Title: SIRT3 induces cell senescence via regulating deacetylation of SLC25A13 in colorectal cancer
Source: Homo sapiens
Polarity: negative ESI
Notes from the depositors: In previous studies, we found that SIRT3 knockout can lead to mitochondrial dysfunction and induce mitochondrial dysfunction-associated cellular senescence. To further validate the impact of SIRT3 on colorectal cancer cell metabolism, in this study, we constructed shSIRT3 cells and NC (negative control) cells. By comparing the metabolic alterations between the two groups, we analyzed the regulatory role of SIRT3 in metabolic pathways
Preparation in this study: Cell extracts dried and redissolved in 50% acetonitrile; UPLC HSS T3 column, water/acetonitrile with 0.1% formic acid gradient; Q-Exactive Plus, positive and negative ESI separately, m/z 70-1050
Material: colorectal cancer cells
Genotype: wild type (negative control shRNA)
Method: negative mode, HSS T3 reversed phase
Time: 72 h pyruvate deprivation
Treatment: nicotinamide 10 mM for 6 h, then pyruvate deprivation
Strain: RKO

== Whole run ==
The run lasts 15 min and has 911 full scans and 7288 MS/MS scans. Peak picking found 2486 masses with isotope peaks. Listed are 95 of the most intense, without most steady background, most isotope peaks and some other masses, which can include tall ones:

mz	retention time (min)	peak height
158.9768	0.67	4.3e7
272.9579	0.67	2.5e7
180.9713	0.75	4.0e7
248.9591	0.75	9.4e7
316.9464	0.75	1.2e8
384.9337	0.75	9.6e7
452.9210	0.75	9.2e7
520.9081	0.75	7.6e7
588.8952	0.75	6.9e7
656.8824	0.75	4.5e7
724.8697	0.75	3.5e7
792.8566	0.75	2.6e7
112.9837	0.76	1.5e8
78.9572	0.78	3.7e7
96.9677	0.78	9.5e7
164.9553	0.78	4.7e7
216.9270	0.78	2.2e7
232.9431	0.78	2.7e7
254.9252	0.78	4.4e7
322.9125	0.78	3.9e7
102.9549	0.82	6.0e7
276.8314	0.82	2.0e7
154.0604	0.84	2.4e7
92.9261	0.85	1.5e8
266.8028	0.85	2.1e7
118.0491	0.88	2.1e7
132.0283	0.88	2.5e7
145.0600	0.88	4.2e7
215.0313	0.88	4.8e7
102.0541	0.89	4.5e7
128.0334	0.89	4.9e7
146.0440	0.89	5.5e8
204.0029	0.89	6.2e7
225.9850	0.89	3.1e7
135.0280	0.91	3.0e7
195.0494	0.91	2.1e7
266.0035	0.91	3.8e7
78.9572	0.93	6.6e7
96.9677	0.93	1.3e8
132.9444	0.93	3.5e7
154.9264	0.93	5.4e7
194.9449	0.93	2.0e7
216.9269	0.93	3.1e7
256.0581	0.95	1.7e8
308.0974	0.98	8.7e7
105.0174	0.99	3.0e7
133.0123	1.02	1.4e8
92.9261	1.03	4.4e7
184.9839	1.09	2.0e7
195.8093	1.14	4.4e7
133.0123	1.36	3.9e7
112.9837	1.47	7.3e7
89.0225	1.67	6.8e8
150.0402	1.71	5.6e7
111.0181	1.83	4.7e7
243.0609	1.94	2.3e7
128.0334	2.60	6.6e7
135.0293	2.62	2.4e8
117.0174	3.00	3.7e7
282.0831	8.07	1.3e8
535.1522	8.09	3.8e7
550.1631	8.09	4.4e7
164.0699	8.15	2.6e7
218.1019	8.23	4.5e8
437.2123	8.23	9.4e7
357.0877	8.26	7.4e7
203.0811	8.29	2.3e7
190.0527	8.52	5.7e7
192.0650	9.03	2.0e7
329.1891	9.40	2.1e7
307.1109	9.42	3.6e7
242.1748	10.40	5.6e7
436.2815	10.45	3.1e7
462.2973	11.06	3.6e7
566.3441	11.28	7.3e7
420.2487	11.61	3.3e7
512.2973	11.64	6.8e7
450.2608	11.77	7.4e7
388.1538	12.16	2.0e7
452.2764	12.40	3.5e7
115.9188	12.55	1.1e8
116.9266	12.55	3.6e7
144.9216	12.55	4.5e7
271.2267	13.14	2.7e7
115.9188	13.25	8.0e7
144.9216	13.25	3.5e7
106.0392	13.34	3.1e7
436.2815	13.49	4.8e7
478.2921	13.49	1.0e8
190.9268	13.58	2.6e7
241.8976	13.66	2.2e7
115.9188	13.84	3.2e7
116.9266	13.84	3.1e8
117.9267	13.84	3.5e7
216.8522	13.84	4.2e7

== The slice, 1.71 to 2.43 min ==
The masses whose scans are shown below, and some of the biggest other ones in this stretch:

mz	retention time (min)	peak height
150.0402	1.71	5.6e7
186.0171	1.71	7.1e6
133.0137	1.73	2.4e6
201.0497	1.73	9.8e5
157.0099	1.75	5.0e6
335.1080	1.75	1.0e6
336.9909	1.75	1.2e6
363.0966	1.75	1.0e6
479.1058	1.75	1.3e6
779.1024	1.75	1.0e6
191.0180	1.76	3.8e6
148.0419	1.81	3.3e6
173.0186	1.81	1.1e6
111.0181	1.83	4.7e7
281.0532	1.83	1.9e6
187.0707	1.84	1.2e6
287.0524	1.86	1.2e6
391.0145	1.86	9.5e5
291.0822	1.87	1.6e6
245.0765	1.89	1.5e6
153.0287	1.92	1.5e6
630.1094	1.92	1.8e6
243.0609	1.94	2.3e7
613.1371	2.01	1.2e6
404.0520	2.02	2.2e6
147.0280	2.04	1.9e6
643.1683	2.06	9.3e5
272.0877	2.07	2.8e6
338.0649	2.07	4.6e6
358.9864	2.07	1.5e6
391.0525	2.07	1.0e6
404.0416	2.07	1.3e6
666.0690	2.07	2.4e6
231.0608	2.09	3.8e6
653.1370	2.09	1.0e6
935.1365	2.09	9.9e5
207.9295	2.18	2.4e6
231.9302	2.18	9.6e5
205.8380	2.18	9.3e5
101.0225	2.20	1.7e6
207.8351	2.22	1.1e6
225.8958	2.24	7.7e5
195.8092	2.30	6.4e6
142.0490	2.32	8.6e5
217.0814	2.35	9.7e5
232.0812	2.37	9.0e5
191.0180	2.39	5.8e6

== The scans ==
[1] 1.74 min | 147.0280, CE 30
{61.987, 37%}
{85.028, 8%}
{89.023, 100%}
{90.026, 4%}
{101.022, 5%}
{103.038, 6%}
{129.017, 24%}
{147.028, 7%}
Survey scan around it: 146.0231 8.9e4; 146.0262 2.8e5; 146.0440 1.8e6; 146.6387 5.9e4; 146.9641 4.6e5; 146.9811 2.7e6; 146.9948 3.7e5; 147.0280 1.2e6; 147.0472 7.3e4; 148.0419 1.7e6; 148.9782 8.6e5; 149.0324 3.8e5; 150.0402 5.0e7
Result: Ion formula C5H7O5-; adduct and structure open. Some main peaks are unassigned, so the spectrum may be mixed. The spectrum may be mixed.

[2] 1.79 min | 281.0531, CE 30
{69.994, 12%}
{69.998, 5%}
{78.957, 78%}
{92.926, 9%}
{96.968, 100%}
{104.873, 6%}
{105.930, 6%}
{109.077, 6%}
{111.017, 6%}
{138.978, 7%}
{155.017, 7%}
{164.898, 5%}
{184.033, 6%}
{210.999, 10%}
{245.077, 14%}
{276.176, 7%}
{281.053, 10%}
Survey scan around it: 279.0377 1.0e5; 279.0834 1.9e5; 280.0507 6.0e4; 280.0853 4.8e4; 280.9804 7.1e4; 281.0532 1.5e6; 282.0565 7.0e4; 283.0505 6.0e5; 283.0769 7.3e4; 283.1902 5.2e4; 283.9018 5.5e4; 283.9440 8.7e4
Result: Likely inorganic or metal-containing ion. Confidence 0.80.

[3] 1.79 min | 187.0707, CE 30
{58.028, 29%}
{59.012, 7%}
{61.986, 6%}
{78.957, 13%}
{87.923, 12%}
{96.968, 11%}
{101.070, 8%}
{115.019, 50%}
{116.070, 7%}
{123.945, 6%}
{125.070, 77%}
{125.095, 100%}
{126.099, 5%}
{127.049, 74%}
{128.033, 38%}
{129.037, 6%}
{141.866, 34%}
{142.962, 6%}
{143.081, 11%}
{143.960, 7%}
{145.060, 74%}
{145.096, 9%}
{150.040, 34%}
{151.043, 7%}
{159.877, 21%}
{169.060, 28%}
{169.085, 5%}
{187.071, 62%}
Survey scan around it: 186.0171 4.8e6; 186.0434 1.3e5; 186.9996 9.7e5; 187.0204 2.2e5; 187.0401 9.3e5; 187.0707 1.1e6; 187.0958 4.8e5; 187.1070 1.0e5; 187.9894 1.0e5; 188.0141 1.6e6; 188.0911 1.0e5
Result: Ion formula C7H11N2O4-; adduct and structure open. The spectrum may be mixed.

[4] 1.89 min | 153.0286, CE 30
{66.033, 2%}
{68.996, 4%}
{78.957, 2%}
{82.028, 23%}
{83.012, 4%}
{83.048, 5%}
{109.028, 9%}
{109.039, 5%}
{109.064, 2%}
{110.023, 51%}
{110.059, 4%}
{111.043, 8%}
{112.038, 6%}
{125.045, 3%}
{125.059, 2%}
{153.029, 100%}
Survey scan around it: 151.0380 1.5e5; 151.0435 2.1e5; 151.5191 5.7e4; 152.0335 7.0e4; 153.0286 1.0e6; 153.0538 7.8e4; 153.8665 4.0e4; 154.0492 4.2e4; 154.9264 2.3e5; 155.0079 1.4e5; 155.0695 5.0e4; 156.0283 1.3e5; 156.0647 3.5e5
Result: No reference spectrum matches. Formula: undetermined. Neutral losses: HNCO to 110.023, CO2 to 109.039.

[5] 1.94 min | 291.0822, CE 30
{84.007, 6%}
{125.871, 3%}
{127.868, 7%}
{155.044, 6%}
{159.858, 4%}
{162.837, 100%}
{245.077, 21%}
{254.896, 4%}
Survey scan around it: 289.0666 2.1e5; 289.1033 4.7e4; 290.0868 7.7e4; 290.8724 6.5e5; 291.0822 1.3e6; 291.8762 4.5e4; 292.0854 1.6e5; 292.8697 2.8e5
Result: Ion formula C10H15N2O8-; adduct and structure open. Some main peaks are unassigned, so the spectrum may be mixed.

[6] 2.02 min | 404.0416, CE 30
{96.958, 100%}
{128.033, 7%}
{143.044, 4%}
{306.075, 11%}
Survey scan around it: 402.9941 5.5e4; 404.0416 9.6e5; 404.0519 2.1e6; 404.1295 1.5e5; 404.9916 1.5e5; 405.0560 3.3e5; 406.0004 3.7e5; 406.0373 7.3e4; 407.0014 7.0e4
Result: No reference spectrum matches. Tentative formulas, best first: C19H15FNO4S2- 0.53. The first would be C19H16FNO4S2 as [M-H]-. Assuming C19H15FNO4S2-: fragment formulas: 306.075 C18H12NO4-, 96.958 CH2FS2-. The spectrum may be mixed.

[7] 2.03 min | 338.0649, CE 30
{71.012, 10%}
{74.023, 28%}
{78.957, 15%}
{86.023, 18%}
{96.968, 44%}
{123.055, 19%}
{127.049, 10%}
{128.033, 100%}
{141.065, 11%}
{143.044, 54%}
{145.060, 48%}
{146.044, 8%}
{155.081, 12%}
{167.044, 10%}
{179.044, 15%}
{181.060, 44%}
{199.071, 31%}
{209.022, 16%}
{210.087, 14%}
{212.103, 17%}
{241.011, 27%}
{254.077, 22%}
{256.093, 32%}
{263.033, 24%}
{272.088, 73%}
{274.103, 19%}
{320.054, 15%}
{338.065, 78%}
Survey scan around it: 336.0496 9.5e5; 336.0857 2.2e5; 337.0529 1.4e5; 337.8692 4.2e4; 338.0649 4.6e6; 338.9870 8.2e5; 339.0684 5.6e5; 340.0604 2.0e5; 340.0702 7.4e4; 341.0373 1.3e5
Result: [M-H]- of C10H17N3O8S; a weak lead is NC(CCC(=O)NC(CS(=O)O)C(=O)NCC(=O)O)C(=O)O or something close to it. Confidence 0.53. Likely class: Carboxylic acids and derivatives.
Peak assignments: 123.055 C6H7N2O-; 128.033 C5H6NO3-; 141.065 C6H9N2O2-; 143.044 C5H7N2O3-; 145.060 C5H9N2O3-; 146.044 C5H8NO4-; 155.081 C7H11N2O2-; 167.044 C7H7N2O3-; 179.044 C8H7N2O3-; 181.060 C8H9N2O3-; 199.071 C8H11N2O4-; 209.022 C5H9N2O5S-; 210.087 C9H12N3O3-; 212.103 C9H14N3O3-; 254.077 C10H12N3O5-; 256.093 C10H14N3O5-; 263.033 C8H11N2O6S-; 272.088 C10H14N3O6-; 274.103 C10H16N3O6-; 320.054 C10H14N3O7S-; 338.065 precursor
Ranked candidates for C10H17N3O8S [M-H]-: NC(CCC(=O)NC(CS(=O)O)C(=O)NCC(=O)O)C(=O)O, p=0.41; something else, p=0.59

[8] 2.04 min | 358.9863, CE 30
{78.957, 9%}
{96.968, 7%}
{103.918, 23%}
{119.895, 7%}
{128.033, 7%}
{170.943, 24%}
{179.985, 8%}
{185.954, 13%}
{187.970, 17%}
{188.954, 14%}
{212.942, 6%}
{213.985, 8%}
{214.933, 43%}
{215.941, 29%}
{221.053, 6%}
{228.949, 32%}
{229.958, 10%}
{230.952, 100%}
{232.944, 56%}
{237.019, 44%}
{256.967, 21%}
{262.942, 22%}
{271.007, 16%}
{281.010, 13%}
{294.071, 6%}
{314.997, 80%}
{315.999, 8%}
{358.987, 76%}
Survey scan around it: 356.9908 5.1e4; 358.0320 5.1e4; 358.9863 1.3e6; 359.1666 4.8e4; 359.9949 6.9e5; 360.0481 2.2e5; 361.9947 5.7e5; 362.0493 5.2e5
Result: Likely inorganic or metal-containing ion. Confidence 0.80.

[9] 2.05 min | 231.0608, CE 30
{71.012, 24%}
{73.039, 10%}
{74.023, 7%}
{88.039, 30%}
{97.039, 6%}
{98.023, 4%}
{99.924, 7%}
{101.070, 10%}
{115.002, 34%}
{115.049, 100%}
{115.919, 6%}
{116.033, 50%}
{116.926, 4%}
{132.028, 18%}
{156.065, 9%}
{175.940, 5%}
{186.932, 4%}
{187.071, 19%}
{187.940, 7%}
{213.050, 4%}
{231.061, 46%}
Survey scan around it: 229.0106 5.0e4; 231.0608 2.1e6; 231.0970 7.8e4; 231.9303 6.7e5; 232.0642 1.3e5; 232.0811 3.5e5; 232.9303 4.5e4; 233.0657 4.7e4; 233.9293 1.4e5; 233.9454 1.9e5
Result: Ion formula probably C8H11N2O6-.

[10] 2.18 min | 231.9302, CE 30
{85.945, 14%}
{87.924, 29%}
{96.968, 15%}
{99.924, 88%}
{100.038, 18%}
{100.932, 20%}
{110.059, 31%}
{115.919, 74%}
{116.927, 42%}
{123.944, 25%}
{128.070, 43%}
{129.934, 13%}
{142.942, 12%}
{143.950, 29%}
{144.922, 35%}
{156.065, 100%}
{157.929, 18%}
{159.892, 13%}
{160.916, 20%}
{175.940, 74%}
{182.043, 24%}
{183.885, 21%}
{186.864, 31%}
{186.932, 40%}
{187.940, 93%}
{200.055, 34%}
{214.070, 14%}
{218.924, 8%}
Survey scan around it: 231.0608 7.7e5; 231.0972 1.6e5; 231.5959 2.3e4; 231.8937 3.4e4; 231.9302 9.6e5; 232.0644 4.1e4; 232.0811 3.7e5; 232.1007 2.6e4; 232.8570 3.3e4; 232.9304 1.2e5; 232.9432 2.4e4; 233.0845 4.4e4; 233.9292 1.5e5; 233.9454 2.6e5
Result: Likely inorganic or metal-containing ion. Confidence 0.80.

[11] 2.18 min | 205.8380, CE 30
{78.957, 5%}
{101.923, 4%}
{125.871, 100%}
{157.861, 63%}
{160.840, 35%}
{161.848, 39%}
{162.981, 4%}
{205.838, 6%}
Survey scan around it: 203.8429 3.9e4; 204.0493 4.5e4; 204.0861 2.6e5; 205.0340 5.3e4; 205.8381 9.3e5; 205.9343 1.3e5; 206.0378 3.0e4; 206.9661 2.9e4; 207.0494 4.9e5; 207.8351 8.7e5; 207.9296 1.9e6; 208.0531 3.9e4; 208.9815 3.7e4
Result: Likely inorganic or metal-containing ion. Confidence 0.80.

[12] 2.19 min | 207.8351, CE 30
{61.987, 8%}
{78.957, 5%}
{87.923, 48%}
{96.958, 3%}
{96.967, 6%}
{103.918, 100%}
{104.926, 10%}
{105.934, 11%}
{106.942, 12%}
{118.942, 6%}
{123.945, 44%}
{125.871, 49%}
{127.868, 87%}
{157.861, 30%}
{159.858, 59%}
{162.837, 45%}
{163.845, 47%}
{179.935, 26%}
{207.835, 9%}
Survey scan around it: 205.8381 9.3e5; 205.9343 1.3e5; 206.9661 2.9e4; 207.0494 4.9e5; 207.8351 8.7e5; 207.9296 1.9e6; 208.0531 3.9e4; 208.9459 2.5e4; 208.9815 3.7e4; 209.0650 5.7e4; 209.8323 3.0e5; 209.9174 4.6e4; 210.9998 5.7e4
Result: Likely inorganic or metal-containing ion. Confidence 0.80. The spectrum may be mixed.

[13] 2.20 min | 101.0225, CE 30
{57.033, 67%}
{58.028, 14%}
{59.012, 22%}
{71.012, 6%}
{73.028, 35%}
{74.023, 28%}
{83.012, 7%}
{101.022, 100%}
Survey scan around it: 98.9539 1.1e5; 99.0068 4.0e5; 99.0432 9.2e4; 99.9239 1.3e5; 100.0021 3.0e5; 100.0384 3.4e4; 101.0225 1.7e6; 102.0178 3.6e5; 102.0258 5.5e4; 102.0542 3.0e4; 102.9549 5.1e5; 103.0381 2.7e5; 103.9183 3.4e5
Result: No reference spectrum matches. Formula: undetermined. Neutral losses: H2O to 83.012, CO to 73.028, C2H2O to 59.012, CO2 to 57.033.

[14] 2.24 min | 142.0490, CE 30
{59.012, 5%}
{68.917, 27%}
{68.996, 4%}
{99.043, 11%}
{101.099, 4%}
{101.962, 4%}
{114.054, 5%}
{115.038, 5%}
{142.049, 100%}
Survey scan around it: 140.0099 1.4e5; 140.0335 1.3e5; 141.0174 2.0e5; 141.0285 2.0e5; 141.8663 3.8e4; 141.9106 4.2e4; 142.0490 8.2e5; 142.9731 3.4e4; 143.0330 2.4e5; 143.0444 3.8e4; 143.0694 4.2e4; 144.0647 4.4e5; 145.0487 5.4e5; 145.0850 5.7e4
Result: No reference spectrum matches. Formula: undetermined. Neutral losses: HCN to 115.038, CO to 114.054, HNCO to 99.043.

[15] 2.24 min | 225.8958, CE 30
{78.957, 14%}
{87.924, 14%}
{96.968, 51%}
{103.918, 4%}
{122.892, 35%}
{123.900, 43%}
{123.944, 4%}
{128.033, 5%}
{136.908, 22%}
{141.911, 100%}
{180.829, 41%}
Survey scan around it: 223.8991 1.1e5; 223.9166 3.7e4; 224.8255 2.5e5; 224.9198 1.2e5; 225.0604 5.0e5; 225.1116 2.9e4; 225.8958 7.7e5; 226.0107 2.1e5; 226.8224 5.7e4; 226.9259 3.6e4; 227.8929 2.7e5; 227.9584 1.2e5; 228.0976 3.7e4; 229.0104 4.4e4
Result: Likely inorganic or metal-containing ion. Confidence 0.80.

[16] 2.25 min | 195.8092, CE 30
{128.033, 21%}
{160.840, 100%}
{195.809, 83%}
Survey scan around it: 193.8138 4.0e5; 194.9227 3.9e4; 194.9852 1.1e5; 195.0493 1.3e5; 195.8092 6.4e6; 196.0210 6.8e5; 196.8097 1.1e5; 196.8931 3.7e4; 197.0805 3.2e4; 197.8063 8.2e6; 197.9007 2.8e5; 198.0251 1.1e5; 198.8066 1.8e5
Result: Likely inorganic or metal-containing ion. Confidence 0.80.

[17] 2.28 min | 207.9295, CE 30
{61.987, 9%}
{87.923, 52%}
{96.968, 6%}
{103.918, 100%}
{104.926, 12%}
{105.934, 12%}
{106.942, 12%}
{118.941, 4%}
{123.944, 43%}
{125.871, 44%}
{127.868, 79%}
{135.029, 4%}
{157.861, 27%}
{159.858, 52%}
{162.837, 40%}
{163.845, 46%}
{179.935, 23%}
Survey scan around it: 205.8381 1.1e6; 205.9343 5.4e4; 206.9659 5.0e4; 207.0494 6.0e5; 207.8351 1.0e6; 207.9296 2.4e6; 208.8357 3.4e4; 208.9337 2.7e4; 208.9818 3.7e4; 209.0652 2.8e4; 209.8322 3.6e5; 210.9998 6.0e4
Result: Likely inorganic or metal-containing ion. Confidence 0.80.

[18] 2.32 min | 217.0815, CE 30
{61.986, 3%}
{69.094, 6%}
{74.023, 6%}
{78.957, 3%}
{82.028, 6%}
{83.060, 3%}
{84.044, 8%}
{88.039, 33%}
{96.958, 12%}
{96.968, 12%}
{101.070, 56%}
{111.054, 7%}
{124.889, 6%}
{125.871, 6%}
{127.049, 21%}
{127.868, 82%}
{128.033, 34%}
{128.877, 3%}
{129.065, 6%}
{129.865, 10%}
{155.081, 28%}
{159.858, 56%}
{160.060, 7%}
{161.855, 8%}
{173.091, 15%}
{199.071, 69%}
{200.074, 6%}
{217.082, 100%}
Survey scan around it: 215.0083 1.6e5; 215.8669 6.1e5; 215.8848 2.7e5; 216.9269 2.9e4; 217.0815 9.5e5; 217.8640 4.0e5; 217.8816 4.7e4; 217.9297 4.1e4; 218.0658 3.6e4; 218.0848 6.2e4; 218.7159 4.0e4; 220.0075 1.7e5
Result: Ion C8H13N2O5-, likely [M-H]- of C8H14N2O5; structure open.

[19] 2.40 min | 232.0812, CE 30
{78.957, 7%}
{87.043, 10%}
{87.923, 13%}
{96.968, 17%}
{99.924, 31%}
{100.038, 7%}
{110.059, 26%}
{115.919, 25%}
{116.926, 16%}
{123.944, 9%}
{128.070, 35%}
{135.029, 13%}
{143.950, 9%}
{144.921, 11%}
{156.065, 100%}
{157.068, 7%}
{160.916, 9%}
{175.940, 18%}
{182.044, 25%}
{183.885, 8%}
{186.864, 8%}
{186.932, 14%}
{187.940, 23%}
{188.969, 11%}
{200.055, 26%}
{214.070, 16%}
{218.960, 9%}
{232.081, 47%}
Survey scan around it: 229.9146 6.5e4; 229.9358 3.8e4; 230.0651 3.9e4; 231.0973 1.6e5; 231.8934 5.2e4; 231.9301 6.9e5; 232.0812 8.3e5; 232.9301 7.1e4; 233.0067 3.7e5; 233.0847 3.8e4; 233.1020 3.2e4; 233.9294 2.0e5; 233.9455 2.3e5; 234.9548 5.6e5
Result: Ion formula probably C9H14NO6-. This spectrum alone may not be enough to confirm it.

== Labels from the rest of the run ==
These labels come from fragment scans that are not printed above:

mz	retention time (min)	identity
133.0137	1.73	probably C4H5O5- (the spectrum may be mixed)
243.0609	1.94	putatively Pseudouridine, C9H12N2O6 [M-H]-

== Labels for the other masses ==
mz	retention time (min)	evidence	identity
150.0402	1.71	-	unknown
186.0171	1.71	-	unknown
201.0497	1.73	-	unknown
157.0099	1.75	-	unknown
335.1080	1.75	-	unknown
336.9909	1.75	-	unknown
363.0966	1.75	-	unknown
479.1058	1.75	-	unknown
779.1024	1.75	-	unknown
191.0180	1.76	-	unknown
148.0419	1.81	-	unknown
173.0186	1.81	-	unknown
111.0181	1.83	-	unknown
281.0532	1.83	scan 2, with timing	probably [M+Cl]- of the molecule that gives 291.0822 (C9H14N2O6)
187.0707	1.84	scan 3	probably C7H11N2O4- (the spectrum may be mixed)
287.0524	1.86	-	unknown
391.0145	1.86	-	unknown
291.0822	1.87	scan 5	probably C10H15N2O8- (the spectrum may be mixed), which with 245.0765 and 281.0532 fits [M+HCOO]- of C9H14N2O6
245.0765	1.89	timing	probably [M-H]- of the molecule that gives 291.0822 (C9H14N2O6)
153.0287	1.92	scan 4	unknown
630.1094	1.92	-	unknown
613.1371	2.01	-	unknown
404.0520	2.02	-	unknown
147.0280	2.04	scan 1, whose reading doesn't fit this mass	unknown
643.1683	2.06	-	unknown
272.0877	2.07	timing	probably an in-source fragment of the molecule that gives 338.0649 (tentatively NC(CCC(=O)NC(CS(=O)O)C(=O)NCC(=O)O)C(=O)O or an isomer)
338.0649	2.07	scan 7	tentatively NC(CCC(=O)NC(CS(=O)O)C(=O)NCC(=O)O)C(=O)O or an isomer, C10H17N3O8S [M-H]-
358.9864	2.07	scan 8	probably an inorganic or metal-containing ion
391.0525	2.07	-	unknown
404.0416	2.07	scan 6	unknown
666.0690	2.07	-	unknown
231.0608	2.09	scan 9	tentatively C8H11N2O6-
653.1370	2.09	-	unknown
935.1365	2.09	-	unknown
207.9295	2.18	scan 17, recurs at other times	probably an inorganic or metal-containing ion (perhaps background, or a peak's tail)
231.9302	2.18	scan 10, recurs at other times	probably an inorganic or metal-containing ion (perhaps background, or a peak's tail)
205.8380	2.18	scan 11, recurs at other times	probably an inorganic or metal-containing ion (perhaps background, or a peak's tail)
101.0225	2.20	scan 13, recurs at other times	unknown (perhaps background, or a peak's tail)
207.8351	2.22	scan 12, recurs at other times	probably an inorganic or metal-containing ion (perhaps background, or a peak's tail)
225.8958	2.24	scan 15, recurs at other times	probably an inorganic or metal-containing ion (perhaps background, or a peak's tail)
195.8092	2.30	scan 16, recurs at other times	probably an inorganic or metal-containing ion (perhaps background, or a peak's tail)
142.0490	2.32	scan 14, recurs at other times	unknown (perhaps background, or a peak's tail)
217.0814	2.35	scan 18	probably C8H14N2O5 [M-H]-
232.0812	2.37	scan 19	tentatively C9H14NO6-
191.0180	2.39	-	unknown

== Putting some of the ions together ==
- At 1.87 min, 3 masses probably come from one molecule, C9H14N2O6: 291.0822 [M+HCOO]-, 245.0765 [M-H]- and 281.0532 [M+Cl]-.
- At 2.07 min, 2 masses probably come from one molecule, tentatively NC(CCC(=O)NC(CS(=O)O)C(=O)NCC(=O)O)C(=O)O or an isomer (C10H17N3O8S): 338.0649 [M-H]- and 272.0877 fragment.